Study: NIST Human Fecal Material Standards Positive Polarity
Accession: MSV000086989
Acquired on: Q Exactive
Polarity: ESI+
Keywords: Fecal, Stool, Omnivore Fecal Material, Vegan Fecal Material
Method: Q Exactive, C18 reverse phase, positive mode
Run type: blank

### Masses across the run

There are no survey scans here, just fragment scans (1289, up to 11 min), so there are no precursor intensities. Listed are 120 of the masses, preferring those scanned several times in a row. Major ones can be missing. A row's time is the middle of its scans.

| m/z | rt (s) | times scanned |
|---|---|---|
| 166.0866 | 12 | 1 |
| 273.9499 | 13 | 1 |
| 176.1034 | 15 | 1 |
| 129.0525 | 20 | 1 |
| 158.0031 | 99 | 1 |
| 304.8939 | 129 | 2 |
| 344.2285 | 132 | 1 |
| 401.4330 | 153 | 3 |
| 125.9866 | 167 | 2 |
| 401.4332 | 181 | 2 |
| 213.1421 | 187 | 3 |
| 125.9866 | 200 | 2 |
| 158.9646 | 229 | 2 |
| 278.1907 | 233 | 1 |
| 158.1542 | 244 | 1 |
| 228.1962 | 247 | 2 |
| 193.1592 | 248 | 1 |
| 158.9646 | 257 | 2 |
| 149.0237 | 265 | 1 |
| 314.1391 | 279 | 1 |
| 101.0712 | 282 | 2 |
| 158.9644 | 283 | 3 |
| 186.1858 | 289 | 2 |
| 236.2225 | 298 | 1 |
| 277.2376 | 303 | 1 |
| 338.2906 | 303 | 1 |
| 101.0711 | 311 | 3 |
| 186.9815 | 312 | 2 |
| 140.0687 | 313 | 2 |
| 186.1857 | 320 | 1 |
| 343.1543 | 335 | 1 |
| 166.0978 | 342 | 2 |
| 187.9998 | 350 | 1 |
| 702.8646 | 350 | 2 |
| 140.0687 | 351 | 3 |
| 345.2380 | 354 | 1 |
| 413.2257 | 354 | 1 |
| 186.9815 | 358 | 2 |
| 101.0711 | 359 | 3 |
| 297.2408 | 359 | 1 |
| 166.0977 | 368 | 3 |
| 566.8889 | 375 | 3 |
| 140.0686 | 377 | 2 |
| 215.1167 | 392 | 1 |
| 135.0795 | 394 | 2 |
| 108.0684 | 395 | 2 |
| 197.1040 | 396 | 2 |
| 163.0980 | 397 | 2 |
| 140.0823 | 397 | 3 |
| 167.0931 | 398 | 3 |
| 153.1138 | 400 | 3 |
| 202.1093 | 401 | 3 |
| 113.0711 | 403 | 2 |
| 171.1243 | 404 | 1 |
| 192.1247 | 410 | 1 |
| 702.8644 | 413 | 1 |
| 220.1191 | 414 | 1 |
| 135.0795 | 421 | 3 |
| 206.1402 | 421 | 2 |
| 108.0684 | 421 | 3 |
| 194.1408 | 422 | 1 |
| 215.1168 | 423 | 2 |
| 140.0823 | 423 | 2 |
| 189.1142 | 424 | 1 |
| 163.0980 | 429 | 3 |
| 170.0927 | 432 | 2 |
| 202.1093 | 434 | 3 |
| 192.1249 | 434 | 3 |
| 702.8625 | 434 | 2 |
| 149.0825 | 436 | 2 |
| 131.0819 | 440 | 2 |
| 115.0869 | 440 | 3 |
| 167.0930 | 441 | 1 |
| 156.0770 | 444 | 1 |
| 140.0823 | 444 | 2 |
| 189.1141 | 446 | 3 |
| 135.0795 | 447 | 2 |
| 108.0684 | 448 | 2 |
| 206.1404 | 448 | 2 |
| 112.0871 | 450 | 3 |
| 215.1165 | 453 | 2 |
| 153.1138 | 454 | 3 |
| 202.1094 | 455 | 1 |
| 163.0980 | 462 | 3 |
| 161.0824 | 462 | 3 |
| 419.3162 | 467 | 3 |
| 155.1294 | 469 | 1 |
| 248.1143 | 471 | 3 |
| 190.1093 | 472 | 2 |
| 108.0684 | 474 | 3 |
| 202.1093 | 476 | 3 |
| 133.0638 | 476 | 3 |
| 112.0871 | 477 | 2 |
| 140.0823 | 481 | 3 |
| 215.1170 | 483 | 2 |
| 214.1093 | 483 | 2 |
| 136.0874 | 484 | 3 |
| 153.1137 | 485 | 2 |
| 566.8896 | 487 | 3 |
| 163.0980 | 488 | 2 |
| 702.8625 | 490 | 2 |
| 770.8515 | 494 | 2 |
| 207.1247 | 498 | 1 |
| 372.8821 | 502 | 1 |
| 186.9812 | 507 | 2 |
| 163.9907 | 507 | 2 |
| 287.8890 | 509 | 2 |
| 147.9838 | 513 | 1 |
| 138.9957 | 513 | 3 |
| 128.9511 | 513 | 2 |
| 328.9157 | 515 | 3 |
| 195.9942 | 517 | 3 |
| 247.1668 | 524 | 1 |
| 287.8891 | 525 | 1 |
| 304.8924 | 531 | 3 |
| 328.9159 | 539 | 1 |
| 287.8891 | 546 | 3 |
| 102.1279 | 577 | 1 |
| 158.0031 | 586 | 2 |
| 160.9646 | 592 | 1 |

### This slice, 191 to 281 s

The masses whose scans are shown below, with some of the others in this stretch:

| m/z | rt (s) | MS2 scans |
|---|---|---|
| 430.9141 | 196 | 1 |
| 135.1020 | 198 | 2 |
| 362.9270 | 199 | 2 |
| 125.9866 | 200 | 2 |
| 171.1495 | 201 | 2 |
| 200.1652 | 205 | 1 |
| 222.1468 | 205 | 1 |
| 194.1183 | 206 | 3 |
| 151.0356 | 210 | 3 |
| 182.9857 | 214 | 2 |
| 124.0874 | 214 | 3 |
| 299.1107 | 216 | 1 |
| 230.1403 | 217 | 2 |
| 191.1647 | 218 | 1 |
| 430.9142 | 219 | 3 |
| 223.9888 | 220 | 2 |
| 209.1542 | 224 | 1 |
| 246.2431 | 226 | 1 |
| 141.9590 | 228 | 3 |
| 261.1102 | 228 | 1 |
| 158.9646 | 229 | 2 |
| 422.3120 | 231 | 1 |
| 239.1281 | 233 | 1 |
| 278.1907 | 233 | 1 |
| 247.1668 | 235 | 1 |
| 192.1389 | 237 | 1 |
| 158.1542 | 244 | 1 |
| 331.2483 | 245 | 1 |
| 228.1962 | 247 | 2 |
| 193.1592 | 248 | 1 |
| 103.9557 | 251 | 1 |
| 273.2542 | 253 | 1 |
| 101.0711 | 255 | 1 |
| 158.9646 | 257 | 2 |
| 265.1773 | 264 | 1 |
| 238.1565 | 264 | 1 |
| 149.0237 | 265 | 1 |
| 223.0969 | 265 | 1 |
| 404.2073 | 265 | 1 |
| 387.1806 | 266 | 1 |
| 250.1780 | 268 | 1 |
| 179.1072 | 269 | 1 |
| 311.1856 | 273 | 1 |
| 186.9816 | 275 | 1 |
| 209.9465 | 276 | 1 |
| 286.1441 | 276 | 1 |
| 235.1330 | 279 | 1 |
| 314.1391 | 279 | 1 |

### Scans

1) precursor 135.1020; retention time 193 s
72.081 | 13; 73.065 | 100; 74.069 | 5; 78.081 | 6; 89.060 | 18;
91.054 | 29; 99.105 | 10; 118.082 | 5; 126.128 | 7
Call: Likely 2-(2-Ethoxyethoxy)ethanol, CCOCCOCCO (C6H14O3, [M+H]+). Likely class: Organooxygen compounds.
Assigned peaks:
- m/z 73.065 C4H9O+ (*CCOCC)
- m/z 89.060 C4H9O2+
Possible structures for C6H14O3 [M+H]+ (probability):
- 2-(2-Ethoxyethoxy)ethanol, CCOCCOCCO, p=81%
- other, p=19%

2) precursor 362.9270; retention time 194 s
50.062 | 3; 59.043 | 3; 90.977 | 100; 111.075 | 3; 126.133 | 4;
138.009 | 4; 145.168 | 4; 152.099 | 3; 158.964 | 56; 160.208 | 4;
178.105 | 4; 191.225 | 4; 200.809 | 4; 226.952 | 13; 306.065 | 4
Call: Likely salt cluster ion.

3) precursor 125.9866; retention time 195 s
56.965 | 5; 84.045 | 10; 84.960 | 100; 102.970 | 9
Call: Likely calcium adduct ion: CaC3H4NO2+.

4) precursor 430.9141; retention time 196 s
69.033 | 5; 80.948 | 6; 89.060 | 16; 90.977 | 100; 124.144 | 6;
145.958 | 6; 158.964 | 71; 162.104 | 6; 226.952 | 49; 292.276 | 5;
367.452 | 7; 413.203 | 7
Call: Likely salt cluster ion.

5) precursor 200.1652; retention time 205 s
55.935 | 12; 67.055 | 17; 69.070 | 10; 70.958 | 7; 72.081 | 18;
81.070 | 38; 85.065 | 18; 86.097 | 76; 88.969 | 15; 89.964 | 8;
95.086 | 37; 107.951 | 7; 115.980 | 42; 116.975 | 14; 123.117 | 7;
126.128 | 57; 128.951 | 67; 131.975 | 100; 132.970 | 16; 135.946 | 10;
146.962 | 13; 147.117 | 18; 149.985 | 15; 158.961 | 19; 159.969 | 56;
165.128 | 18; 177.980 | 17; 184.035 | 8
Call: The ion is C11H22NO2+. This scan alone may not settle the call. Some main peaks are unassigned, so the spectrum may be mixed.

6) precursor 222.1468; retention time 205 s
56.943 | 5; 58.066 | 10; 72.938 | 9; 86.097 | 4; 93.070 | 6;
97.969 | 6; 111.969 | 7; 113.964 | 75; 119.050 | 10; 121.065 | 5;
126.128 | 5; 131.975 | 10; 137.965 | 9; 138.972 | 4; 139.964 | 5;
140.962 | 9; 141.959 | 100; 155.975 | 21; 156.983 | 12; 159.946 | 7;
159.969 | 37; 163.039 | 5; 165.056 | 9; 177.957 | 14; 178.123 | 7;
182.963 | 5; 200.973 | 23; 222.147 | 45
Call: Likely inorganic or metal-containing ion.

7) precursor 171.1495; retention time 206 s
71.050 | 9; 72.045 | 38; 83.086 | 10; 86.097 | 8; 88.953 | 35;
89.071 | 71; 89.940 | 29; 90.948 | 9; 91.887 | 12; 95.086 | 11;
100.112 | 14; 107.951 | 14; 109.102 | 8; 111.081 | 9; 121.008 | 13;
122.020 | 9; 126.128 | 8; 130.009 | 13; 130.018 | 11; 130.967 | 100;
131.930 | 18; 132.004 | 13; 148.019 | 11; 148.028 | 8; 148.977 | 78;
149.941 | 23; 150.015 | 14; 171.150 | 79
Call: The ion is C9H19N2O+. Some main peaks are unassigned, so the spectrum may be mixed.

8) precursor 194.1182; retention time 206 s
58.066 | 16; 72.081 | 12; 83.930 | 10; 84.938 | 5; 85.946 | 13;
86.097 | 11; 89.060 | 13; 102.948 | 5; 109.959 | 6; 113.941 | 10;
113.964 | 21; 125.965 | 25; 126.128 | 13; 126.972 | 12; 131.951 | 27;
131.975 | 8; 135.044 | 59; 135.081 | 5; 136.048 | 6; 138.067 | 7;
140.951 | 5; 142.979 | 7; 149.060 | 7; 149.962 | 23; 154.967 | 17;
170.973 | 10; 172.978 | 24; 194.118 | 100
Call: Likely formula C11H15NO2 ([M+H]+, ion C11H16NO2+).

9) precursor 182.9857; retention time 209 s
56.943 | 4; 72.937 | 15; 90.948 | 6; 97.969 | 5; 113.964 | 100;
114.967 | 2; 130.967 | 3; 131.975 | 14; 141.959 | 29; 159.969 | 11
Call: Likely inorganic or metal-containing ion.

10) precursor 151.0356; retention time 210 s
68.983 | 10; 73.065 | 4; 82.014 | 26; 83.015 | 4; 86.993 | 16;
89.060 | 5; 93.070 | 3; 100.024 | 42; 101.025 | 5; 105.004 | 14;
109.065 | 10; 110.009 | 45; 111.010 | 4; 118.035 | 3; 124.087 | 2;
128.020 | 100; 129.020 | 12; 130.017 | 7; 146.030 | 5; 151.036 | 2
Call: Likely magnesium adduct ion: MgC5H7N2O2+.

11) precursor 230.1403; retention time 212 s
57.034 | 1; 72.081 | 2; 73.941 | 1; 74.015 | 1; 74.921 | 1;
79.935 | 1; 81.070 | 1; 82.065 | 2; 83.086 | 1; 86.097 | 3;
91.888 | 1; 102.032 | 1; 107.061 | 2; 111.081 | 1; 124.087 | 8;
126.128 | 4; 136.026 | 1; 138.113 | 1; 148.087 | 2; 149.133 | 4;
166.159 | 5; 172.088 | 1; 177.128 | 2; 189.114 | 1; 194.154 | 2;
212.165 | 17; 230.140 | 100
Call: Tentative composition C12H16N5+.

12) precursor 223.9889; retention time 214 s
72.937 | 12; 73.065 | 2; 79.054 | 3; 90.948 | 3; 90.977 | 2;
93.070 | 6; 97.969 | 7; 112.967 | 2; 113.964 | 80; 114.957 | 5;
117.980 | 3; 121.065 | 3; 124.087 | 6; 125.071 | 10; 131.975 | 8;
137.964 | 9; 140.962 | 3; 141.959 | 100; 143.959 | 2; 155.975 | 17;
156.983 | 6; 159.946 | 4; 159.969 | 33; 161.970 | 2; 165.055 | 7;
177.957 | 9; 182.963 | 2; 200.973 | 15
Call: Likely inorganic or metal-containing ion.

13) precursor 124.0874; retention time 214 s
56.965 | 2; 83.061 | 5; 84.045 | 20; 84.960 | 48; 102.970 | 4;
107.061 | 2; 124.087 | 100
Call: Tentative composition C6H10N3+. May be an in-source fragment.

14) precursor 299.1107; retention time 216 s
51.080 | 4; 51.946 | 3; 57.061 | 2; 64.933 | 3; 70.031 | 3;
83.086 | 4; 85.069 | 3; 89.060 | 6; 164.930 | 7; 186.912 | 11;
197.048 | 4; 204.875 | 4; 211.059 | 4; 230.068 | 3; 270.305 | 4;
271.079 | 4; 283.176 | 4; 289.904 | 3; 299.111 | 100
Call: The ion is C12H20NaO7+. This scan alone may not settle the call.

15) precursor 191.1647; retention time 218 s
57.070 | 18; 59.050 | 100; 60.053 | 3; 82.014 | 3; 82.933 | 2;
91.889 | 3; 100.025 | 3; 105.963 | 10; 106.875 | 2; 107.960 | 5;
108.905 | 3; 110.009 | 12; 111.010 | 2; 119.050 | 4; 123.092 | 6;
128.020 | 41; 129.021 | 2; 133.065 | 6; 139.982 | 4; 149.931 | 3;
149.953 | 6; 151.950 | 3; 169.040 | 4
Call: Likely formula C10H22O3 ([M+H]+, ion C10H23O3+). Likely class: Organooxygen compounds.
Assigned peaks:
- m/z 57.070 C4H9+
- m/z 59.050 C3H7O+
Possible structures for C10H22O3 [M+H]+ (probability):
- 1-(1-butoxypropan-2-yloxy)propan-2-ol, CCCCOCC(C)OCC(C)O, p=27%
- 2-(2-butoxypropoxy)propan-1-ol, CCCCOC(C)COC(C)CO, p=5%
- 3-(3-butoxypropoxy)propan-1-ol, CCCCOCCCOCCCO (in silico), p=3%
- 1-(2-butoxypropoxy)propan-2-ol, CCCCOC(C)COCC(C)O, p=3%
- other, p=62%

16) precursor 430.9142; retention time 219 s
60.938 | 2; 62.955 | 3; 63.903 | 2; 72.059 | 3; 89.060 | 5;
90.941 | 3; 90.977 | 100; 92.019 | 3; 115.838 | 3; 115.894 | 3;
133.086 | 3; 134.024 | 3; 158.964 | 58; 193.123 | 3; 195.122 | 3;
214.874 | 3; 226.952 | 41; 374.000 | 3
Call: Likely salt cluster ion.

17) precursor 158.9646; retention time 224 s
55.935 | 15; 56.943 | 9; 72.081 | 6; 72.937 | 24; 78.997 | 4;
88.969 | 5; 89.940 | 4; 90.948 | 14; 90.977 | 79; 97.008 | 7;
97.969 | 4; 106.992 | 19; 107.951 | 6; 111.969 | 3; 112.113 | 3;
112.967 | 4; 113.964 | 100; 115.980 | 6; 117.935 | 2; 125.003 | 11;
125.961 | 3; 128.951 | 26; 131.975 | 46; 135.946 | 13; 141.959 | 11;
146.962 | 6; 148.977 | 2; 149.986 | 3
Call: Likely salt cluster ion.

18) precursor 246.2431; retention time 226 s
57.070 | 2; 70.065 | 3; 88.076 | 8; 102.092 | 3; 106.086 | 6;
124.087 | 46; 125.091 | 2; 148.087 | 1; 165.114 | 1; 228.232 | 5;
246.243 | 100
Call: The ion is C14H32NO2+.

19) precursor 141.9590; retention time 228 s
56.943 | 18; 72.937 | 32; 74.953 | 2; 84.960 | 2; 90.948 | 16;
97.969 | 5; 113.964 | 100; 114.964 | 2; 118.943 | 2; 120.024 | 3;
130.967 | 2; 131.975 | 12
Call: Likely inorganic or metal-containing ion.

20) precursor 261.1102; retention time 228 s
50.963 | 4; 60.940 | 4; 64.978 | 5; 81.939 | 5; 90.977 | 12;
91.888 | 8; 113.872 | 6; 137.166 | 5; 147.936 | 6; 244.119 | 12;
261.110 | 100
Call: The ion is C13H18NaO4+. This ion alone may not settle the call.

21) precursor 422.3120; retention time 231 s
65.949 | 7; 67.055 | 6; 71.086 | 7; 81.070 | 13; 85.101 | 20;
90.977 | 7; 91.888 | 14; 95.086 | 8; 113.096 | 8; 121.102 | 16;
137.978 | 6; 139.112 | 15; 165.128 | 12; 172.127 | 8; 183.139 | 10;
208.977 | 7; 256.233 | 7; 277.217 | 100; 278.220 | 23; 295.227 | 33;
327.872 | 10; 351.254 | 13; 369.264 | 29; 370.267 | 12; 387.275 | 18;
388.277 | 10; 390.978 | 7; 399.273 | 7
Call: Likely formula C21H40O7 ([M+NH4]+, ion C21H44NO7+). Likely class: Fatty Acyls.
Assigned peaks:
- m/z 67.055 C5H7+
- m/z 71.086 C5H11+
- m/z 81.070 C6H9+
- m/z 85.101 C6H13+
- m/z 95.086 C7H11+
- m/z 113.096 C7H13O+
- m/z 121.102 C9H13+
- m/z 139.112 C9H15O+
- m/z 165.128 C11H17O+
- m/z 183.139 C11H19O2+
- m/z 277.217 C18H29O2+
- m/z 295.227 C18H31O3+
- m/z 351.254 C21H35O4+
- m/z 369.264 C21H37O5+
- m/z 387.275 C21H39O6+

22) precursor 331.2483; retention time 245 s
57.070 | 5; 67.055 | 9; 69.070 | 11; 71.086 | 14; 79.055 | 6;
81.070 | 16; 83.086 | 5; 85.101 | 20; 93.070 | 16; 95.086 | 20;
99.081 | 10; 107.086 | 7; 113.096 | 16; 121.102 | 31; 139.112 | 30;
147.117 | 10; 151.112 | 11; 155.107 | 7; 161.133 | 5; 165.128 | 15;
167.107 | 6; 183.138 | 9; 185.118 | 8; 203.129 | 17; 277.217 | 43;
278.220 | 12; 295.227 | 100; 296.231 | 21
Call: Likely formula C18H34O5 ([M+H]+, ion C18H35O5+).
Assigned peaks:
- m/z 57.070 C4H9+
- m/z 67.055 C5H7+
- m/z 69.070 C5H9+
- m/z 71.086 C5H11+
- m/z 79.055 C6H7+
- m/z 81.070 C6H9+
- m/z 83.086 C6H11+
- m/z 85.101 C6H13+
- m/z 93.070 C7H9+
- m/z 95.086 C7H11+
- m/z 99.081 C6H11O+
- m/z 107.086 C8H11+
- m/z 113.096 C7H13O+
- m/z 121.102 C9H13+
- m/z 139.112 C9H15O+
- m/z 147.117 C11H15+
- m/z 151.112 C10H15O+
- m/z 155.107 C9H15O2+
- m/z 161.133 C12H17+
- m/z 165.128 C11H17O+
- m/z 167.107 C10H15O2+
- m/z 183.138 C11H19O2+
- m/z 185.118 C10H17O3+
- m/z 203.129 C10H19O4+
- m/z 277.217 C18H29O2+
- m/z 295.227 C18H31O3+

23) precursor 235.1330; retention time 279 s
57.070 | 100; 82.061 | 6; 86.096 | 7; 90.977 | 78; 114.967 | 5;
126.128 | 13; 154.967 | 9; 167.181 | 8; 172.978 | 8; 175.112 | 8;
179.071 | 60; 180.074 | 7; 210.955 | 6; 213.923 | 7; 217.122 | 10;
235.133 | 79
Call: Likely formula C14H18O3 ([M+H]+, ion C14H19O3+).
Assigned peaks:
- m/z 57.070 C4H9+
- m/z 175.112 C12H15O+
- m/z 179.071 C10H11O3+
- m/z 217.122 C14H17O2+
- m/z 235.133 C14H19O3+ (precursor)

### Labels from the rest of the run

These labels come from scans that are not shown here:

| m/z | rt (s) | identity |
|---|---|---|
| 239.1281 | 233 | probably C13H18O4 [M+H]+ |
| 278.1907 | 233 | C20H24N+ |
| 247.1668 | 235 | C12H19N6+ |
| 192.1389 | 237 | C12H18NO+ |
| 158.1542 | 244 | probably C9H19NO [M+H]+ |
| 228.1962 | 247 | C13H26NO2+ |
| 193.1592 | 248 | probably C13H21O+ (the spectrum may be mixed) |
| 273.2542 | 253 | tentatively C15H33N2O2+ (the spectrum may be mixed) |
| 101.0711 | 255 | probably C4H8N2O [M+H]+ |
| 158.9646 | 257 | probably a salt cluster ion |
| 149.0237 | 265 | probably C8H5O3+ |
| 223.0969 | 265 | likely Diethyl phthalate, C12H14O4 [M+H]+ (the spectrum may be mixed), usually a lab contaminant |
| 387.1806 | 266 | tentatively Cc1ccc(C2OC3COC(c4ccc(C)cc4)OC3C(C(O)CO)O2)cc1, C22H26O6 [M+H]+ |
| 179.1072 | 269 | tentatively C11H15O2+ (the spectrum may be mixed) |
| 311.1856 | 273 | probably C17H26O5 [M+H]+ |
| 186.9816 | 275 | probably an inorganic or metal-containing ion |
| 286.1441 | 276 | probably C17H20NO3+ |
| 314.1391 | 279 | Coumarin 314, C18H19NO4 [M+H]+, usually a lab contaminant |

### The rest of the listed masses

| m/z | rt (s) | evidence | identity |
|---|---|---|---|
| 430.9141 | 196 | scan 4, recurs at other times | probably a salt cluster ion (perhaps background, or a peak's tail) |
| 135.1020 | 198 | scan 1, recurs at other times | likely 2-(2-Ethoxyethoxy)ethanol, C6H14O3 [M+H]+, usually a lab contaminant (perhaps background, or a peak's tail) |
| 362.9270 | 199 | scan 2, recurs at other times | probably a salt cluster ion (perhaps background, or a peak's tail) |
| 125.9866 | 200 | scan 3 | probably a calcium adduct ion |
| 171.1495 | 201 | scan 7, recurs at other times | probably C9H19N2O+ (the spectrum may be mixed) (perhaps background, or a peak's tail) |
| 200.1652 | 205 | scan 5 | probably C11H22NO2+ (the spectrum may be mixed) |
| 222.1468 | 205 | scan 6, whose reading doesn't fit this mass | not assigned |
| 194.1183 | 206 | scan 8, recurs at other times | probably C11H15NO2 [M+H]+ (perhaps background, or a peak's tail) |
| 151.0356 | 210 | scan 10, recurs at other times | probably a magnesium adduct ion (perhaps background, or a peak's tail) |
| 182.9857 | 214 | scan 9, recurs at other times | probably an inorganic or metal-containing ion (perhaps background, or a peak's tail) |
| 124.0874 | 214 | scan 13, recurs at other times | tentatively C6H10N3+ (perhaps background, or a peak's tail) |
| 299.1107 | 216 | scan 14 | probably C12H20NaO7+ |
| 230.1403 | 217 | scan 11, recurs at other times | tentatively C12H16N5+ (perhaps background, or a peak's tail) |
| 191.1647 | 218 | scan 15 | probably C10H22O3 [M+H]+ |
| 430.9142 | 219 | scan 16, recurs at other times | probably a salt cluster ion (perhaps background, or a peak's tail) |
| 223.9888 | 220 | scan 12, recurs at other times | probably an inorganic or metal-containing ion (perhaps background, or a peak's tail) |
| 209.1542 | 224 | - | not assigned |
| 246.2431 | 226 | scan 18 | probably C14H32NO2+ |
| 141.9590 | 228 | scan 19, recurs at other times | probably an inorganic or metal-containing ion (perhaps background, or a peak's tail) |
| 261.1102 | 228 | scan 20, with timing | probably [M+Na]+ of the molecule that gives 239.1281 (C13H18O4) |
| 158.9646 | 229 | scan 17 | probably a salt cluster ion |
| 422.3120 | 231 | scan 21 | probably C21H40O7 [M+NH4]+ |
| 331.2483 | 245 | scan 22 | probably C18H34O5 [M+H]+ |
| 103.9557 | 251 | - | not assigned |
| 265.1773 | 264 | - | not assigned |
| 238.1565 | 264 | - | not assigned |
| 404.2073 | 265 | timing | probably [M+NH4]+ of the molecule that gives 387.1806 (C22H26O6) |
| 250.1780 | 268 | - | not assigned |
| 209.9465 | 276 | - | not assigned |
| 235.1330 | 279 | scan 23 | probably C14H18O3 [M+H]+ |

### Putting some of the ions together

- At 233 s, 2 masses probably come from one molecule, C13H18O4: 239.1281 [M+H]+ and 261.1102 [M+Na]+.
- At 266 s, 2 masses probably come from one molecule, tentatively Cc1ccc(C2OC3COC(c4ccc(C)cc4)OC3C(C(O)CO)O2)cc1 (C22H26O6): 387.1806 [M+H]+ and 404.2073 [M+NH4]+.